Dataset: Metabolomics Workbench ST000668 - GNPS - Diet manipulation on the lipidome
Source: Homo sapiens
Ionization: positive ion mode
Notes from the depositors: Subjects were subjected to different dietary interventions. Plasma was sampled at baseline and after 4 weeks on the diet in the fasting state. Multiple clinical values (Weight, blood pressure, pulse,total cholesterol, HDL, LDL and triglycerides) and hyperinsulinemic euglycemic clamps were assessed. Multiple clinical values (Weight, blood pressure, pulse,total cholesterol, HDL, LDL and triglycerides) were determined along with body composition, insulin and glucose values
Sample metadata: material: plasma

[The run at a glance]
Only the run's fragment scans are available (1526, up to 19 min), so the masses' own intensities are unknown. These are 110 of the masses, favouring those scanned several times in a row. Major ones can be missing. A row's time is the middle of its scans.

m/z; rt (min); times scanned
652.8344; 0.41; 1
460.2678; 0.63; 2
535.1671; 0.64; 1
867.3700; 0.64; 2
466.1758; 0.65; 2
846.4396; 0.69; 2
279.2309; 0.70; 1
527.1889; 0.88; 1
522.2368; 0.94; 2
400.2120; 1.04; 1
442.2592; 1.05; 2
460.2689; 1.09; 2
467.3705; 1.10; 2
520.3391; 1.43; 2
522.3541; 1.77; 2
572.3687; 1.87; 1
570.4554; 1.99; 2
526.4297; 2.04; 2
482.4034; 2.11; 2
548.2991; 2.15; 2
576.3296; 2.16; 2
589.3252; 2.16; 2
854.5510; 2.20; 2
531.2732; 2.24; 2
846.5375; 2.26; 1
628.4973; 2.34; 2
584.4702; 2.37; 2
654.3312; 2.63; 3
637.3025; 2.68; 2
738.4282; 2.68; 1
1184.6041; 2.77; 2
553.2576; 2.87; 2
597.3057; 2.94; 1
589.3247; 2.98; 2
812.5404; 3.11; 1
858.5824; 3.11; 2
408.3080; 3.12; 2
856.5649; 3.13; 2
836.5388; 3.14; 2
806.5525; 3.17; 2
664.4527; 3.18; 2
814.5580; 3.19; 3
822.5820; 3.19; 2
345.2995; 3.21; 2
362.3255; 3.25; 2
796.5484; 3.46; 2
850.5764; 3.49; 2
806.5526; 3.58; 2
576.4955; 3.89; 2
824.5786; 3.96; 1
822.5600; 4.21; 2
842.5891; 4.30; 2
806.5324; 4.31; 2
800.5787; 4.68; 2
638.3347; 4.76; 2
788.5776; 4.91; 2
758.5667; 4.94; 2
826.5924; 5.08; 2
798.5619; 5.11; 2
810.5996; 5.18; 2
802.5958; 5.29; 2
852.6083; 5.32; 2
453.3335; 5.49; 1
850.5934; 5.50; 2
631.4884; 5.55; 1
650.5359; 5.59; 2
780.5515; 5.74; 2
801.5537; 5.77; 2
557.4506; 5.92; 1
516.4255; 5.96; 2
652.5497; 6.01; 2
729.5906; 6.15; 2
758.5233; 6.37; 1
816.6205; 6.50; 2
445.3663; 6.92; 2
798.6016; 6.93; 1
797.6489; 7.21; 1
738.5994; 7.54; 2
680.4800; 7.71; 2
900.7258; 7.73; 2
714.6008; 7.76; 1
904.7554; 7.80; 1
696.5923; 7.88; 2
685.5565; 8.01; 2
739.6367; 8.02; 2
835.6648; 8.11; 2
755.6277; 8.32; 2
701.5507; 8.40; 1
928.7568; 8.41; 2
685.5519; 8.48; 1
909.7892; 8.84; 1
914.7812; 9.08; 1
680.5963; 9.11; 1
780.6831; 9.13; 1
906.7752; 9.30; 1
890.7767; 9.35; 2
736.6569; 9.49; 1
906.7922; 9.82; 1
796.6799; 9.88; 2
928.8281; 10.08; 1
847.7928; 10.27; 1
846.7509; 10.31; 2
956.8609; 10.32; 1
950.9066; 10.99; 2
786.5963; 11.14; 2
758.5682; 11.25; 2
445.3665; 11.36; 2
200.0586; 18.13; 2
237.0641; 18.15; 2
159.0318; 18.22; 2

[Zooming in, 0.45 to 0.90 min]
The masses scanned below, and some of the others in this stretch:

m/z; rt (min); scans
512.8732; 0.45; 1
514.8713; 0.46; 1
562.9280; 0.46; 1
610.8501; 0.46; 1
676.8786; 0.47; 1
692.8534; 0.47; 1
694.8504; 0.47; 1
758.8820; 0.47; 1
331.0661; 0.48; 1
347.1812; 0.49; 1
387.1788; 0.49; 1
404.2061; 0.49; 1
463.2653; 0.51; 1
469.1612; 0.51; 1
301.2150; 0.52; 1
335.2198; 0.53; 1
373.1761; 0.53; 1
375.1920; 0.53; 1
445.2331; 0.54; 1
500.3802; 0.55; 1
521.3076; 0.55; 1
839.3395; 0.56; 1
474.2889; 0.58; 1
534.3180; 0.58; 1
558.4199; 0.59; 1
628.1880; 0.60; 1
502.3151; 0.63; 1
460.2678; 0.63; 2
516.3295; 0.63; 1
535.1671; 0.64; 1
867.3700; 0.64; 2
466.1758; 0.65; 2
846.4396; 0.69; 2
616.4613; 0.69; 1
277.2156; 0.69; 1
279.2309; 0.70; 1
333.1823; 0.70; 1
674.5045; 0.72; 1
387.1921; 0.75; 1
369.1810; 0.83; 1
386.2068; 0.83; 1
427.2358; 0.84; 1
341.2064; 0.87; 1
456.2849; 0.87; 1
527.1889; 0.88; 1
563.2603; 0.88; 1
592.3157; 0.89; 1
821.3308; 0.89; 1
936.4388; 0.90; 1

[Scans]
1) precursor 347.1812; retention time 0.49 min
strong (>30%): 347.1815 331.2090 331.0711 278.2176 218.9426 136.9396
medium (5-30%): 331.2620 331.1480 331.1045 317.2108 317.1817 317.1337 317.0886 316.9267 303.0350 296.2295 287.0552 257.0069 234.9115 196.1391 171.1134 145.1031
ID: No annotation.

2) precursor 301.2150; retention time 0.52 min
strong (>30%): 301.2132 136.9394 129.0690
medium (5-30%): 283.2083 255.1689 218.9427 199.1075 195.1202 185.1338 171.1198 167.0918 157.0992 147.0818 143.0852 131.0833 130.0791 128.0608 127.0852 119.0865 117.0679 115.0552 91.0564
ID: Small ions: 143.0852 C11H11+, 129.0690 C10H9+.

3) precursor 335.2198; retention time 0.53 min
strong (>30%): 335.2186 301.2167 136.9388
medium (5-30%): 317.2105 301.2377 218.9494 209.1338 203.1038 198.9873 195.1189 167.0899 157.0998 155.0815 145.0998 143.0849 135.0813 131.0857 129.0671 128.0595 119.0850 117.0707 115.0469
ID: Losses from the precursor: H2O to 317.2105. Fragments: 143.0849 C11H11+, 131.0857 C10H11+. Ion formula C20H31O4+; adduct and structure open.

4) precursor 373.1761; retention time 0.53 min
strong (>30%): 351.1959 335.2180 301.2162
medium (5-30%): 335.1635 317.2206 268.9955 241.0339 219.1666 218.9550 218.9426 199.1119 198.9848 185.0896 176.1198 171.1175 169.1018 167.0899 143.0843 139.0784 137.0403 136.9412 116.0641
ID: Small ions: 171.1175 C13H15+, 169.1018 C13H13+.

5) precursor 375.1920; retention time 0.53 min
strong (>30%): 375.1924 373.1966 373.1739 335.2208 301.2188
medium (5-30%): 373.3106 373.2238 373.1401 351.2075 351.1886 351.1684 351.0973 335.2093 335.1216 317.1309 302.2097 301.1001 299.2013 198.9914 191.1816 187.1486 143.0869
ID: Best ion formula, uncertain: C20H32KO4+.

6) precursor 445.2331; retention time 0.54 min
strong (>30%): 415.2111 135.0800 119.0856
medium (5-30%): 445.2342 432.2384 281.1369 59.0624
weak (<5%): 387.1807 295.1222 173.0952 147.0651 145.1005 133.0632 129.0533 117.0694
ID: Ion formula C24H33N2O6+; adduct and structure open. Another ion of the same compound would help confirm this.

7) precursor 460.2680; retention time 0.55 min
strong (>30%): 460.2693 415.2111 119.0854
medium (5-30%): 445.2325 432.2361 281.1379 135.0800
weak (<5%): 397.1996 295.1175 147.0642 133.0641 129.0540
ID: Losses from the precursor: C2H7N to 415.2111. Fragment formulas: 415.2111 C24H31O6+, 135.0800 C9H11O+, 119.0854 C9H11+. Best ion formula, uncertain: C26H38NO6+. Confidence 0.59.

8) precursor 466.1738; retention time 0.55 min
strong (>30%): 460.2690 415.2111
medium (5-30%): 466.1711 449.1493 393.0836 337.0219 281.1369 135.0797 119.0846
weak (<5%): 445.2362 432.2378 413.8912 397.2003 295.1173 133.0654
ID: Losses from the precursor: NH3 to 449.1493. Small ions: 119.0846 C9H11+.

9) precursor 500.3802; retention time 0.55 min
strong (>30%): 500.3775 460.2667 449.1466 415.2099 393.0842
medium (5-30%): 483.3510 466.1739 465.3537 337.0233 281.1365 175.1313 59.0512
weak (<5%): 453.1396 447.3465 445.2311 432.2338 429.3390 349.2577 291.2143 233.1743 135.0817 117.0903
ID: Best ion formula, uncertain: C24H54NO9+. A better scan would help confirm this. Some main peaks are unassigned, so the spectrum may be mixed.

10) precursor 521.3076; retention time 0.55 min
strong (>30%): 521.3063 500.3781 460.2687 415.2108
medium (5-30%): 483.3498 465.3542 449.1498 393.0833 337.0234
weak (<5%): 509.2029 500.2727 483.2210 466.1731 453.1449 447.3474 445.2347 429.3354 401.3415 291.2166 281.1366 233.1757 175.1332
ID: Best ion formula, uncertain: C24H50KO9+. A better scan would help confirm this. Some main peaks are unassigned, so the spectrum may be mixed.

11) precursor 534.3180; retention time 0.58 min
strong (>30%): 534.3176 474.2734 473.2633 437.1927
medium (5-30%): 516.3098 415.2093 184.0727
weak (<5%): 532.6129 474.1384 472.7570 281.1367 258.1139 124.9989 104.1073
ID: Losses from the precursor: H2O to 516.3098. Best ion formula, uncertain: C26H49NO8P+. Confidence 0.70.

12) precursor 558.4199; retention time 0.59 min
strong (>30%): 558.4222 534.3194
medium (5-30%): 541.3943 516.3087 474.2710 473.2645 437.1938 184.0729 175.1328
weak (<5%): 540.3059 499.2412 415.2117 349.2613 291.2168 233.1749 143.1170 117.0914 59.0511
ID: Losses from the precursor: NH3 to 541.3943. Best ion formula, uncertain: C27H60NO10+. A better scan would help confirm this. Some main peaks are unassigned, so the spectrum may be mixed.

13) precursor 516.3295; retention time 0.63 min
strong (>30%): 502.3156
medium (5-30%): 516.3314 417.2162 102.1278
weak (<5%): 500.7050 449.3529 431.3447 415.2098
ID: Small ions: 102.1278 C6H16N+. Formula candidates: C30H46NO6+, score 0.36.

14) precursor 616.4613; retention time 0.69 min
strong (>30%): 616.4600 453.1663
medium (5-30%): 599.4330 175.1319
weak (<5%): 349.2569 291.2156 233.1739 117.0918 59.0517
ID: Losses from the precursor: NH3 to 599.4330. Fragment formulas: 599.4330 C30H63O11+, 233.1739 C12H25O4+, 175.1319 C9H19O3+. Best ion formula, uncertain: C30H66NO11+.

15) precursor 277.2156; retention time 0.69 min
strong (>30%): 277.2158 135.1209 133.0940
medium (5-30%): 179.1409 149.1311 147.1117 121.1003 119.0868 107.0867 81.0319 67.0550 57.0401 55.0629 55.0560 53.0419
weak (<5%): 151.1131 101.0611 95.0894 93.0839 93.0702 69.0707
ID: Best ion formula, uncertain: C18H29O2+. The call may need more than this one scan. Some main peaks are unassigned, so the spectrum may be mixed.

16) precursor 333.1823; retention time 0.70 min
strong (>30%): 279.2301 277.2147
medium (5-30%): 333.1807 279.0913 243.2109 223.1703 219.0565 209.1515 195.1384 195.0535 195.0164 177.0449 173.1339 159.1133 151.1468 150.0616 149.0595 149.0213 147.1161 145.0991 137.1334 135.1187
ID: Small ions: 147.1161 C11H15+.

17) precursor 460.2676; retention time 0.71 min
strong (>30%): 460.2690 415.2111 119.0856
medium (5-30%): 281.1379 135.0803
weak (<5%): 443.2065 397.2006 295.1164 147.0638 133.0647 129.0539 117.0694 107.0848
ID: Losses from the precursor: C2H7N to 415.2111. Assigned ions: 415.2111 C24H31O6+, 135.0803 C9H11O+, 119.0856 C9H11+. Best ion formula, uncertain: C26H38NO6+. Confidence 0.59.

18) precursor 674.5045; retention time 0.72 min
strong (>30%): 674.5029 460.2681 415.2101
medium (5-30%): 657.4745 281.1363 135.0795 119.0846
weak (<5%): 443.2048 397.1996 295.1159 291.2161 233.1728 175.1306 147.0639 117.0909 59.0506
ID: Small ions: 119.0846 C9H11+. Formula candidates: C39H68N3O6+, score 0.14.

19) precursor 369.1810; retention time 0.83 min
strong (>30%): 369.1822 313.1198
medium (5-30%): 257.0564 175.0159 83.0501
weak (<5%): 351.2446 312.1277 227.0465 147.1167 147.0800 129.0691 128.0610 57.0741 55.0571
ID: Losses from the precursor: C4H8 to 313.1198. Formula candidates: C19H30O5P+, score 0.26.

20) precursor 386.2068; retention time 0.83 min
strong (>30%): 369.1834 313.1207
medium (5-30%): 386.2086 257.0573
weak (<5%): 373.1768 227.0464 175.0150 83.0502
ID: Assigned ions: 369.1834 C19H30O5P+, 313.1207 C15H22O5P+, 257.0573 C11H14O5P+, 175.0150 C6H8O4P+. Best ion formula, uncertain: C19H33NO5P+. Confidence 0.57.

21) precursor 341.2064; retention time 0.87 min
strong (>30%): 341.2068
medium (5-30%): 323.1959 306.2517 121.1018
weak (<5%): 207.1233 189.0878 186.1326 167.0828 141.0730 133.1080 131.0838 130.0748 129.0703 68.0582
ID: Losses from the precursor: H2O to 323.1959. Small ions: 129.0703 C10H9+, 121.1018 C9H13+.

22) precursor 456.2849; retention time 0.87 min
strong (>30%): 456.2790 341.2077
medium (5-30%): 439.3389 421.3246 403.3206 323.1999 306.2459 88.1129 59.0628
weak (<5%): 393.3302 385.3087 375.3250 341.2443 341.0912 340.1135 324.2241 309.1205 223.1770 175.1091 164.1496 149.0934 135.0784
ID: Assigned product ions: 323.1999 C22H27O2+, 88.1129 C5H14N+. Best ion formula, uncertain: C26H38N3O4+. Confidence 0.59.

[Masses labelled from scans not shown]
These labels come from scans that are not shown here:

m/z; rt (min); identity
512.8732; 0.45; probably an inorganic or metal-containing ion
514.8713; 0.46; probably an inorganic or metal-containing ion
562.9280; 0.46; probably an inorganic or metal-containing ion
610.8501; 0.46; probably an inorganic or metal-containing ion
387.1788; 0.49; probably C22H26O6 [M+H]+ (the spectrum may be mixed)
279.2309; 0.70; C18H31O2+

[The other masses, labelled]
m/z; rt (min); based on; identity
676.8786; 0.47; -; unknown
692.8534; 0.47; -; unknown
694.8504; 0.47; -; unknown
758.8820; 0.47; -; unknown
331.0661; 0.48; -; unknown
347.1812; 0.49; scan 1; unknown
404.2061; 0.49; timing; probably [M+NH4]+ of the molecule that gives 387.1788 (C22H26O6)
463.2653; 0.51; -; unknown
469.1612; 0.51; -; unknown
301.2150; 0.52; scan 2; unknown
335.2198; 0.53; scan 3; probably C20H31O4+
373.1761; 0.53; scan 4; unknown
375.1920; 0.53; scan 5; tentatively C20H32KO4+
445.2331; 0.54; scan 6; probably C24H33N2O6+
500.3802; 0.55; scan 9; tentatively C24H54NO9+ (the spectrum may be mixed)
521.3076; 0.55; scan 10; tentatively C24H50KO9+ (the spectrum may be mixed)
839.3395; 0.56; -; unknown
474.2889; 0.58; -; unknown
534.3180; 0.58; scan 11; tentatively C26H49NO8P+
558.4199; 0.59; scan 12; tentatively C27H60NO10+ (the spectrum may be mixed)
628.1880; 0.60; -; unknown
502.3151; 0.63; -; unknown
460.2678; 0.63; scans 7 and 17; tentatively C26H38NO6+
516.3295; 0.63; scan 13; unknown
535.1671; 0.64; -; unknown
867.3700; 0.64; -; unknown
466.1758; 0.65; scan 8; unknown
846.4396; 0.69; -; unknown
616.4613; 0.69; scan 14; tentatively C30H66NO11+
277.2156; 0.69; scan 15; tentatively C18H29O2+ (the spectrum may be mixed)
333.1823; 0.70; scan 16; unknown
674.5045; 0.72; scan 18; unknown
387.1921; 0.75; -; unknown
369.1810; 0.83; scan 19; unknown
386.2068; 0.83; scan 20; tentatively C19H33NO5P+
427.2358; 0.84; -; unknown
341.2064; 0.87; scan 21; unknown
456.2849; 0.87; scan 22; tentatively C26H38N3O4+
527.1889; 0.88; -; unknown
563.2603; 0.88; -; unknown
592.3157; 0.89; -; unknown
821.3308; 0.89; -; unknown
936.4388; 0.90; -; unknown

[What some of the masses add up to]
- At 0.49 min, 2 masses probably come from one molecule, C22H26O6: 387.1788 [M+H]+ and 404.2061 [M+NH4]+.